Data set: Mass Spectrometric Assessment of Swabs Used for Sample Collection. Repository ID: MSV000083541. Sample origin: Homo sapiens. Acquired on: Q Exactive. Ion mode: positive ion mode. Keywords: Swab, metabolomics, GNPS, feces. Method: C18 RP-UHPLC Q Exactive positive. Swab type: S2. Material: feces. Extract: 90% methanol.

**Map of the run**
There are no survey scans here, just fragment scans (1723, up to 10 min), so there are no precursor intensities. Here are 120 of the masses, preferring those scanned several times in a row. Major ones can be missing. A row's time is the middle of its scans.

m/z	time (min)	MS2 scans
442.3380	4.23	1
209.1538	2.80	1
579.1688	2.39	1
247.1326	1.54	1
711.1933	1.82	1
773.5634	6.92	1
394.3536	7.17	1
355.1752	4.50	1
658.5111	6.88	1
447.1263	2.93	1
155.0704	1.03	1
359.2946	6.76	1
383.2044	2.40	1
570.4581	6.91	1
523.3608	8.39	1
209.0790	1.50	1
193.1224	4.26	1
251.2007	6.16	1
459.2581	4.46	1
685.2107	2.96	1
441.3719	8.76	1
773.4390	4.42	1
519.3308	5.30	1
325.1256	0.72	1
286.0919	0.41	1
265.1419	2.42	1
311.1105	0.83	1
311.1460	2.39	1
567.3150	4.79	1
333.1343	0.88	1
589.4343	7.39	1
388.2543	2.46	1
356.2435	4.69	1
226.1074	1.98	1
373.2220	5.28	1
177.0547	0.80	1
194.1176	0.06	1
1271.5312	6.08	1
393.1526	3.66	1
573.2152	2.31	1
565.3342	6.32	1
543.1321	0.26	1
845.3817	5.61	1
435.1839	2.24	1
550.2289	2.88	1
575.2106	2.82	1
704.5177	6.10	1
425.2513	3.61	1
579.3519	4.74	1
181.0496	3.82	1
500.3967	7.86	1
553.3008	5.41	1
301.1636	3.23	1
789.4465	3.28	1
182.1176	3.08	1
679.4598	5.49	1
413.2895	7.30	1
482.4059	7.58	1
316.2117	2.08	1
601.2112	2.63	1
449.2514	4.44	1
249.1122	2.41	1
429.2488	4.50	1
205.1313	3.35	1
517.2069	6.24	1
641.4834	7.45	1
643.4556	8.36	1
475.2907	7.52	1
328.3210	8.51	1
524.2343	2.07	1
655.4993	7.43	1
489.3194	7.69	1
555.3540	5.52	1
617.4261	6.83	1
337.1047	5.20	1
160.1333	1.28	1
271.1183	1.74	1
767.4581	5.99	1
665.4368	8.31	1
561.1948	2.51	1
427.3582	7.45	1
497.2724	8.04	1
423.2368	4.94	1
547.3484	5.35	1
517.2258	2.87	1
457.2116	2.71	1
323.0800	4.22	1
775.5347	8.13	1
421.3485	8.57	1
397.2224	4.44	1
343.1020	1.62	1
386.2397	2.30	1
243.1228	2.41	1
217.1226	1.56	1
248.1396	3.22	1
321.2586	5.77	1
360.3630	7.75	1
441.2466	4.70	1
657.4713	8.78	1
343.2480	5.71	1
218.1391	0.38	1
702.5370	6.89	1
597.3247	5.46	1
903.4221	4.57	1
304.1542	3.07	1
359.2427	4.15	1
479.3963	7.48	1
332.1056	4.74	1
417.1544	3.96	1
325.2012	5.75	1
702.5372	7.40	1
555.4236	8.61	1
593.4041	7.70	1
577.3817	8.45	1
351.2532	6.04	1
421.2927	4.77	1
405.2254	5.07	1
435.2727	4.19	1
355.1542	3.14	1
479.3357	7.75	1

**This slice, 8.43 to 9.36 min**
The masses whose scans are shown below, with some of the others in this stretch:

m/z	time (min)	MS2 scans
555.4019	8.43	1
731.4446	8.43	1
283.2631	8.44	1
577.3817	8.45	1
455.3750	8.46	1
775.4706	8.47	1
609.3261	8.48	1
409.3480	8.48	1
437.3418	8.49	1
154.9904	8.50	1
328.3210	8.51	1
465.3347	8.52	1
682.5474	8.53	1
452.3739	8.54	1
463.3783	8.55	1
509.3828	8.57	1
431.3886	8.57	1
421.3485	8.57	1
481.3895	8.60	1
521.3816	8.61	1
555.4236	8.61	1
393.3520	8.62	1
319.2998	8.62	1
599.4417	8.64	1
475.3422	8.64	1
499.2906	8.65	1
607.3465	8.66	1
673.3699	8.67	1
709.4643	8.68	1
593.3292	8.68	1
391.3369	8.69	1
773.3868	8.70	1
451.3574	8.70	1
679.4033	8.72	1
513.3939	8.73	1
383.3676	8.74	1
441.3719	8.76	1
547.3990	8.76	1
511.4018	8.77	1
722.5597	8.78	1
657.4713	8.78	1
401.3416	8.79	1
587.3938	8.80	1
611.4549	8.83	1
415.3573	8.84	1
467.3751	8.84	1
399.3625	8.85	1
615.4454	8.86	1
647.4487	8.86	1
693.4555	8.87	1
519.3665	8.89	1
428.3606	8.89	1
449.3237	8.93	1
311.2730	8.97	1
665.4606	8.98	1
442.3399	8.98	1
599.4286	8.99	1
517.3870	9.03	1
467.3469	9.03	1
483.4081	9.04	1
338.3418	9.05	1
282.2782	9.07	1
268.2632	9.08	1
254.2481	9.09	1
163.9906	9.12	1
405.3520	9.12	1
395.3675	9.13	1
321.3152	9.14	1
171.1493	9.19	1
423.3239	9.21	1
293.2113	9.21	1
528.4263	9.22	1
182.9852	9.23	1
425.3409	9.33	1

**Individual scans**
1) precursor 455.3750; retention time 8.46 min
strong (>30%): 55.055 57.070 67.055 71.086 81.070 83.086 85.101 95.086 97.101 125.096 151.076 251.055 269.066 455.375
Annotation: Tentative composition C27H51O5+. (p = 0.88). Likely class: Glycerolipids.
Annotated peaks: m/z 55.055 C4H7+; m/z 57.070 C4H9+; m/z 67.055 C5H7+; m/z 71.086 C5H11+; m/z 81.070 C6H9+; m/z 83.086 C6H11+; m/z 85.101 C6H13+; m/z 95.086 C7H11+; m/z 97.101 C7H13+; m/z 125.096 C8H13O+; m/z 151.076 C9H11O2+; m/z 455.375 C27H51O5+ (precursor)

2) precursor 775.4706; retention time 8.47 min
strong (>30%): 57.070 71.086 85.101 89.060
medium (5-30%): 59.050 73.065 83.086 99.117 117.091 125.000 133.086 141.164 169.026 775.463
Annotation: Fragments with one fitting formula: 141.164 C10H21+, 133.086 C6H13O3+, 117.091 C6H13O2+, 99.117 C7H15+, 89.060 C4H9O2+, 85.101 C6H13+, 83.086 C6H11+, 73.065 C4H9O+, 71.086 C5H11+, 59.050 C3H7O+, 57.070 C4H9+. No formula scored well. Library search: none.

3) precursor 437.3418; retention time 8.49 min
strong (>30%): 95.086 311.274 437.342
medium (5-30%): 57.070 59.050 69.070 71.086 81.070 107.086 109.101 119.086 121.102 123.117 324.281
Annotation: Tentative composition C30H45O2+. This scan alone may not settle the call. (p = 0.86).
Annotated peaks: m/z 57.070 C4H9+; m/z 59.050 C3H7O+; m/z 69.070 C5H9+; m/z 71.086 C5H11+; m/z 81.070 C6H9+; m/z 95.086 C7H11+; m/z 107.086 C8H11+; m/z 109.101 C8H13+; m/z 119.086 C9H11+; m/z 121.102 C9H13+; m/z 123.117 C9H15+; m/z 311.274 C23H35+; m/z 324.281 C24H36+•; m/z 437.342 C30H45O2+ (precursor)

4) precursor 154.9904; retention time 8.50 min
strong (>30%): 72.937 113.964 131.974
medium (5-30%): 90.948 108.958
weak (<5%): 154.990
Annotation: Likely inorganic or metal-containing ion. (p = 0.80)

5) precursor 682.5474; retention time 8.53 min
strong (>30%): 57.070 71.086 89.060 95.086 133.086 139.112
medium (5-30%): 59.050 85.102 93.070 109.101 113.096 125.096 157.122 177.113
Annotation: Tentative composition C36H76NO10+. Another ion of the same compound would help confirm this. (p = 0.73).
Annotated peaks: m/z 57.070 C4H9+; m/z 59.050 C3H7O+; m/z 71.086 C5H11+; m/z 85.102 C6H13+; m/z 93.070 C7H9+; m/z 95.086 C7H11+; m/z 109.101 C8H13+; m/z 113.096 C7H13O+; m/z 125.096 C8H13O+; m/z 139.112 C9H15O+; m/z 157.122 C9H17O2+

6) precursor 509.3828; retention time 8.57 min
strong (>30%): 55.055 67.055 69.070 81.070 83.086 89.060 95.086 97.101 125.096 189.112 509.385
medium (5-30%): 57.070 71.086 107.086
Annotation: Tentative composition C30H53O6+. (p = 0.59).
Annotated peaks: m/z 55.055 C4H7+; m/z 57.070 C4H9+; m/z 67.055 C5H7+; m/z 69.070 C5H9+; m/z 71.086 C5H11+; m/z 81.070 C6H9+; m/z 83.086 C6H11+; m/z 95.086 C7H11+; m/z 97.101 C7H13+; m/z 107.086 C8H11+; m/z 125.096 C8H13O+; m/z 189.112 C9H17O4+; m/z 509.385 C30H53O6+ (precursor)

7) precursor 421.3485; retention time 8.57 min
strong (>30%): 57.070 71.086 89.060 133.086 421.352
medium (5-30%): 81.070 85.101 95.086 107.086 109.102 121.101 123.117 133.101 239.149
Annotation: Fragments with one fitting formula: 133.101 C10H13+, 133.086 C6H13O3+, 123.117 C9H15+, 121.101 C9H13+, 109.102 C8H13+, 107.086 C8H11+, 95.086 C7H11+, 89.060 C4H9O2+, 85.101 C6H13+, 81.070 C6H9+, 71.086 C5H11+, 57.070 C4H9+. No formula scored well. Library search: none.

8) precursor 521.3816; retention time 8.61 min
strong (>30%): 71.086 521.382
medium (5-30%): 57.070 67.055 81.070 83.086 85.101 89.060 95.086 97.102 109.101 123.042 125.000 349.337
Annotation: Fragments with one fitting formula: 109.101 C8H13+, 97.102 C7H13+, 95.086 C7H11+, 89.060 C4H9O2+, 85.101 C6H13+, 83.086 C6H11+, 81.070 C6H9+, 71.086 C5H11+, 67.055 C5H7+, 57.070 C4H9+. Candidate ion formulas, none certain: C29H54NaO6+, score 0.26. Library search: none.

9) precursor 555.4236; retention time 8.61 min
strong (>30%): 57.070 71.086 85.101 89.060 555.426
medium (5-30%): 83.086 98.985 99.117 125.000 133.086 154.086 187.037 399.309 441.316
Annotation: Fragments with one fitting formula: 154.086 C8H12NO2+, 133.086 C6H13O3+, 99.117 C7H15+, 89.060 C4H9O2+, 85.101 C6H13+, 83.086 C6H11+, 71.086 C5H11+, 57.070 C4H9+. Candidate ion formulas, none certain: C30H60NaO7+, score 0.27. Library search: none.

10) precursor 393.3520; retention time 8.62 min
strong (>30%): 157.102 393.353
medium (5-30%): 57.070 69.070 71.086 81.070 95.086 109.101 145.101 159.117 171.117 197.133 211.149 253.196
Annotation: Ion C29H45+, likely [M+H-2H2O]+ of C29H48O2; structure open. This scan alone may not settle the call. (p = 0.72).
Annotated peaks: m/z 57.070 C4H9+; m/z 69.070 C5H9+; m/z 71.086 C5H11+; m/z 81.070 C6H9+; m/z 95.086 C7H11+; m/z 109.101 C8H13+; m/z 145.101 C11H13+; m/z 157.102 C12H13+; m/z 159.117 C12H15+; m/z 171.117 C13H15+; m/z 197.133 C15H17+; m/z 211.149 C16H19+; m/z 253.196 C19H25+; m/z 393.353 C29H45+ (precursor)

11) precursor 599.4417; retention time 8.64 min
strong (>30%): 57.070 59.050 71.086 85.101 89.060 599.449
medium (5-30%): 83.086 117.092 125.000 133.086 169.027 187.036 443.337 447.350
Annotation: Fragments with one fitting formula: 133.086 C6H13O3+, 117.092 C6H13O2+, 89.060 C4H9O2+, 85.101 C6H13+, 83.086 C6H11+, 71.086 C5H11+, 59.050 C3H7O+, 57.070 C4H9+. No formula scored well. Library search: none.

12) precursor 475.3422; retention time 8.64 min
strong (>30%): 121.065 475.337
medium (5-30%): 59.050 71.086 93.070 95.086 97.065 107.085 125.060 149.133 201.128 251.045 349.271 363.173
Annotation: Candidate ion formulas, none certain: C29H47O5+, score 0.60. Assuming C29H47O5+: fragment formulas: 201.128 C14H17O+, 149.133 C11H17+, 125.060 C7H9O2+, 121.065 C8H9O+, 107.085 C8H11+, 97.065 C6H9O+, 95.086 C7H11+, 93.070 C7H9+, 71.086 C5H11+, 59.050 C3H7O+. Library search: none.

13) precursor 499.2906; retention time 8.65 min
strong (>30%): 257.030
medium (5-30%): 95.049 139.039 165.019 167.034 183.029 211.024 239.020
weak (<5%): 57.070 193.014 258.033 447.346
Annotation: Candidate ion formulas, none certain: C26H43O9+, score 0.89. Assuming C26H43O9+: fragment formulas: 257.030 C10H9O8+, 239.020 C10H7O7+, 211.024 C9H7O6+, 183.029 C8H7O5+, 167.034 C8H7O4+, 165.019 C8H5O4+, 139.039 C7H7O3+, 95.049 C6H7O+, 57.070 C4H9+. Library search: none.

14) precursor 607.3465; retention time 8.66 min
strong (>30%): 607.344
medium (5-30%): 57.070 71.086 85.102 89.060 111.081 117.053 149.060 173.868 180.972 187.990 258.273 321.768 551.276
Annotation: Fragments with one fitting formula: 111.081 C7H11O+, 89.060 C4H9O2+, 85.102 C6H13+, 71.086 C5H11+, 57.070 C4H9+. No formula scored well. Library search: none.

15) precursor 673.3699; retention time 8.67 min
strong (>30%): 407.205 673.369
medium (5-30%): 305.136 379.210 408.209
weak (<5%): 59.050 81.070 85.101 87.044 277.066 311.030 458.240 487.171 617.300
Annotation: Candidate ion formulas, none certain: C36H53N2O10+, score 0.18. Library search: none.

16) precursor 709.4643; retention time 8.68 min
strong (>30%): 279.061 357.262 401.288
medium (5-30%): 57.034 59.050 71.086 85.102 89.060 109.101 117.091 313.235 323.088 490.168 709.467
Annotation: Fragments with one fitting formula: 117.091 C6H13O2+, 109.101 C8H13+, 89.060 C4H9O2+, 85.102 C6H13+, 71.086 C5H11+, 59.050 C3H7O+, 57.034 C3H5O+. No formula scored well. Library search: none.

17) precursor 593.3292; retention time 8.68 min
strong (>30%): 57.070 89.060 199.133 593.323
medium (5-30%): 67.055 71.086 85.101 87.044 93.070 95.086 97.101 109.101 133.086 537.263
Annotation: Fragments with one fitting formula: 133.086 C6H13O3+, 109.101 C8H13+, 97.101 C7H13+, 95.086 C7H11+, 93.070 C7H9+, 89.060 C4H9O2+, 87.044 C4H7O2+, 85.101 C6H13+, 71.086 C5H11+, 67.055 C5H7+, 57.070 C4H9+. Candidate ion formulas, none certain: C30H50NaO10+, score 0.22. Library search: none.

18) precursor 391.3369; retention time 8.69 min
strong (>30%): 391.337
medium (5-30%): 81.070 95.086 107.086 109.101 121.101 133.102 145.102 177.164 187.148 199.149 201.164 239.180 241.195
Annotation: Tentative composition C29H43+. Another ion of the same compound would help confirm this. (p = 0.72).
Annotated peaks: m/z 81.070 C6H9+; m/z 95.086 C7H11+; m/z 107.086 C8H11+; m/z 109.101 C8H13+; m/z 121.101 C9H13+; m/z 133.102 C10H13+; m/z 145.102 C11H13+; m/z 177.164 C13H21+; m/z 187.148 C14H19+; m/z 199.149 C15H19+; m/z 201.164 C15H21+; m/z 239.180 C18H23+; m/z 241.195 C18H25+; m/z 391.337 C29H43+ (precursor)

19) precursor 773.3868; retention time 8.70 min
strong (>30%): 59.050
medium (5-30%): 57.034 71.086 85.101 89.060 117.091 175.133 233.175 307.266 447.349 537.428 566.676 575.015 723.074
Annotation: Fragments with one fitting formula: 117.091 C6H13O2+, 89.060 C4H9O2+, 85.101 C6H13+, 71.086 C5H11+, 59.050 C3H7O+, 57.034 C3H5O+. No formula scored well. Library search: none.

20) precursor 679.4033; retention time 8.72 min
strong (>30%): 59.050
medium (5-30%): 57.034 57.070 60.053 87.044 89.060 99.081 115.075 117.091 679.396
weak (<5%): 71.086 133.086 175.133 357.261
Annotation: Fragments with one fitting formula: 117.091 C6H13O2+, 115.075 C6H11O2+, 99.081 C6H11O+, 89.060 C4H9O2+, 87.044 C4H7O2+, 59.050 C3H7O+, 57.070 C4H9+, 57.034 C3H5O+. Candidate ion formulas, none certain: C35H60NaO11+, score 0.23; C37H59O11+, score 0.13. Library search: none.

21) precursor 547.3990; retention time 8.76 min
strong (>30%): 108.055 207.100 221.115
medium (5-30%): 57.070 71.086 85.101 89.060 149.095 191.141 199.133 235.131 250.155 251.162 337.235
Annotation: Tentative composition C33H55O6+. The call may need more than this one scan.

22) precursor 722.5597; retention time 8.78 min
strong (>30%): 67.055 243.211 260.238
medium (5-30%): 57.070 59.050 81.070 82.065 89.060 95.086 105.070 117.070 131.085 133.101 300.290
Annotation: Tentative composition C42H76NO8+. (p = 0.82).
Annotated peaks: m/z 57.070 C4H9+; m/z 59.050 C3H7O+; m/z 67.055 C5H7+; m/z 81.070 C6H9+; m/z 82.065 C5H8N+; m/z 95.086 C7H11+; m/z 105.070 C8H9+; m/z 117.070 C9H9+; m/z 131.085 C10H11+; m/z 133.101 C10H13+; m/z 243.211 C18H27+; m/z 260.238 C18H30N+; m/z 300.290 C18H38NO2+

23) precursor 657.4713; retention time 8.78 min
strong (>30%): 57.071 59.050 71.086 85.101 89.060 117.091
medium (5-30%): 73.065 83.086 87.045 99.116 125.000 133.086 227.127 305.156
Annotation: Fragments with one fitting formula: 117.091 C6H13O2+, 99.116 C7H15+, 89.060 C4H9O2+, 87.045 C4H7O2+, 85.101 C6H13+, 83.086 C6H11+, 73.065 C4H9O+, 71.086 C5H11+, 59.050 C3H7O+, 57.071 C4H9+. No formula scored well. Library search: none.

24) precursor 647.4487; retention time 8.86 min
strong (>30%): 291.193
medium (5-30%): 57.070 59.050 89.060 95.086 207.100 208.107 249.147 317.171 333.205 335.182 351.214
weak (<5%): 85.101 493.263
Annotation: Fragments with one fitting formula: 95.086 C7H11+, 89.060 C4H9O2+, 59.050 C3H7O+, 57.070 C4H9+. No formula scored well. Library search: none.

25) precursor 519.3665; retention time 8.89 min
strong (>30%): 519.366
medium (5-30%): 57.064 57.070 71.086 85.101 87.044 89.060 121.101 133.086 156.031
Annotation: Fragments with one fitting formula: 133.086 C6H13O3+, 121.101 C9H13+, 89.060 C4H9O2+, 87.044 C4H7O2+, 85.101 C6H13+, 71.086 C5H11+, 57.070 C4H9+. Candidate ion formulas, none certain: C29H52NaO6+, score 0.11. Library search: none.

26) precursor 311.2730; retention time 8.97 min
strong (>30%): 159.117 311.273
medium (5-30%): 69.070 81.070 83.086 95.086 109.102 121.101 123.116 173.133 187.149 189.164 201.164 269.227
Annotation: Tentative composition C23H35+. (p = 0.78).
Annotated peaks: m/z 69.070 C5H9+; m/z 81.070 C6H9+; m/z 83.086 C6H11+; m/z 95.086 C7H11+; m/z 109.102 C8H13+; m/z 121.101 C9H13+; m/z 123.116 C9H15+; m/z 159.117 C12H15+; m/z 173.133 C13H17+; m/z 187.149 C14H19+; m/z 189.164 C14H21+; m/z 201.164 C15H21+; m/z 269.227 C20H29+ loss of C3H6; m/z 311.273 C23H35+ (precursor)

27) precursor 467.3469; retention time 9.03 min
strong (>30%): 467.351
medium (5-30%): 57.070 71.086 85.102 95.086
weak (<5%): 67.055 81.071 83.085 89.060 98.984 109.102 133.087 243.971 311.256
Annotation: Tentative composition C24H52O6P+. (p = 0.54).
Annotated peaks: m/z 57.070 C4H9+; m/z 67.055 C5H7+; m/z 71.086 C5H11+; m/z 81.071 C6H9+; m/z 83.085 C6H11+; m/z 85.102 C6H13+; m/z 95.086 C7H11+; m/z 98.984 H4O4P+; m/z 109.102 C8H13+; m/z 467.351 C24H52O6P+ (precursor)

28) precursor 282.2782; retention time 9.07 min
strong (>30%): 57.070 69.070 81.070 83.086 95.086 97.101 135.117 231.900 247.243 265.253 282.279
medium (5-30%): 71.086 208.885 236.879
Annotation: Tentative composition C18H36NO+. This scan alone may not settle the call. (p = 0.83).
Annotated peaks: m/z 57.070 C4H9+; m/z 69.070 C5H9+; m/z 71.086 C5H11+; m/z 81.070 C6H9+; m/z 83.086 C6H11+; m/z 95.086 C7H11+; m/z 97.101 C7H13+; m/z 135.117 C10H15+; m/z 247.243 C18H31+ loss of H2O + NH3; m/z 265.253 C18H33O+ loss of NH3; m/z 282.279 C18H36NO+ (precursor)

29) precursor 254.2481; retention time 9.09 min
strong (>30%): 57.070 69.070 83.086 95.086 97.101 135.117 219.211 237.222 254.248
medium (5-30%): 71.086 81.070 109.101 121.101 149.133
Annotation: Ion C16H32NO+, likely [M+H]+ of C16H31NO; structure open. (p = 0.75). Likely class: Fatty Acyls.
Annotated peaks: m/z 57.070 C4H9+; m/z 69.070 C5H9+; m/z 71.086 C5H11+; m/z 81.070 C6H9+; m/z 83.086 C6H11+; m/z 95.086 C7H11+; m/z 97.101 C7H13+; m/z 109.101 C8H13+; m/z 121.101 C9H13+; m/z 135.117 C10H15+; m/z 219.211 C16H27+ loss of H2O + NH3; m/z 237.222 C16H29O+ loss of NH3; m/z 254.248 C16H32NO+ (precursor)

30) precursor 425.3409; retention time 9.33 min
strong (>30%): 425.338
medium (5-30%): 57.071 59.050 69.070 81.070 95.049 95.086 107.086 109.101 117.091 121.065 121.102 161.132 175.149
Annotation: Candidate ion formulas, none certain: C29H45O2+, score 0.83. Assuming C29H45O2+: assigned product ions: 175.149 C13H19+, 161.132 C12H17+, 121.102 C9H13+, 121.065 C8H9O+, 117.091 C6H13O2+, 109.101 C8H13+, 107.086 C8H11+, 95.086 C7H11+, 95.049 C6H7O+, 81.070 C6H9+, 69.070 C5H9+, 59.050 C3H7O+, 57.071 C4H9+. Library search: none.

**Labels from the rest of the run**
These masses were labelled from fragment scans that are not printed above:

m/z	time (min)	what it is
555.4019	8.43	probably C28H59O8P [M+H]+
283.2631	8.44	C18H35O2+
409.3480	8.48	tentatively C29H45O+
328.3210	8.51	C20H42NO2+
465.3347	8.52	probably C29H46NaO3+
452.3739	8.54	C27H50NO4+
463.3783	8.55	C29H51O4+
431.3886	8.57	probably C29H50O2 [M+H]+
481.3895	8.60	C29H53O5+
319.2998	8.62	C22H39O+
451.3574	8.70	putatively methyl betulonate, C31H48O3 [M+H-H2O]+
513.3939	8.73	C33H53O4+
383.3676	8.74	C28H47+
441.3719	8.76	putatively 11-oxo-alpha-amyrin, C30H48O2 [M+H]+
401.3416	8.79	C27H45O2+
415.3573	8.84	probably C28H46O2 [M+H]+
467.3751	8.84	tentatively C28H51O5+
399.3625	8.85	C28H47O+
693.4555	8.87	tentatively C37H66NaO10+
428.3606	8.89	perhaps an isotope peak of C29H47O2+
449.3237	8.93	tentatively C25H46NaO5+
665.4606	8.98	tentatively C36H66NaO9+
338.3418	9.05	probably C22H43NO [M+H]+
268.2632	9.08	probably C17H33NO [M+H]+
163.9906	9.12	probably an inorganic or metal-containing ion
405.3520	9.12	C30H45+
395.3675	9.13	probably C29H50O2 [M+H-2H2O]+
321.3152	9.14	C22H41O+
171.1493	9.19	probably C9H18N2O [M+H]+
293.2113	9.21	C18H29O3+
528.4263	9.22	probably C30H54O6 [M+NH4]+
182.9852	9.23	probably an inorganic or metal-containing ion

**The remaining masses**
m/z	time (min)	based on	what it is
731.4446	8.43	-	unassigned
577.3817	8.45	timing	probably [M+Na]+ of the molecule that gives 555.4019 (C28H59O8P)
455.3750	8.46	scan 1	tentatively C27H51O5+
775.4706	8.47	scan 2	unassigned
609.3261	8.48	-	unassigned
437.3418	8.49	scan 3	tentatively C30H45O2+
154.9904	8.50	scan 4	probably an inorganic or metal-containing ion
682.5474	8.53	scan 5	tentatively C36H76NO10+
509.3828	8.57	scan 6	tentatively C30H53O6+
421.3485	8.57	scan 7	unassigned
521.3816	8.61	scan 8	unassigned
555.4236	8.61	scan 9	unassigned
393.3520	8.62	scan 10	probably C29H48O2 [M+H-2H2O]+
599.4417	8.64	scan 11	unassigned
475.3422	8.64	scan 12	unassigned
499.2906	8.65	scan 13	unassigned
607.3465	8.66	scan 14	unassigned
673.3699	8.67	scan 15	unassigned
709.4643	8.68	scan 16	unassigned
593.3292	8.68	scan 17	unassigned
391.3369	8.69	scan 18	tentatively C29H43+
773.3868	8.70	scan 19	unassigned
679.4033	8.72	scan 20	unassigned
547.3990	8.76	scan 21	tentatively C33H55O6+
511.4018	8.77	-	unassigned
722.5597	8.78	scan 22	tentatively C42H76NO8+
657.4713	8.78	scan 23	unassigned
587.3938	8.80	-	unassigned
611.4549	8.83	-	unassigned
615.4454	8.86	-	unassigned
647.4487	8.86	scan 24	unassigned
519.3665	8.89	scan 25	unassigned
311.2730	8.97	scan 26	tentatively C23H35+
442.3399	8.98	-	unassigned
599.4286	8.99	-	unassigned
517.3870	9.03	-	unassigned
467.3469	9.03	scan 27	tentatively C24H52O6P+
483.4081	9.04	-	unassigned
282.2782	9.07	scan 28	tentatively C18H36NO+
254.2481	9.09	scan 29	probably C16H31NO [M+H]+
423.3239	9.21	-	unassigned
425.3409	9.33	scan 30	unassigned

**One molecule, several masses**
- At 8.43 min, 2 masses probably come from one molecule, C28H59O8P: 555.4019 [M+H]+ and 577.3817 [M+Na]+.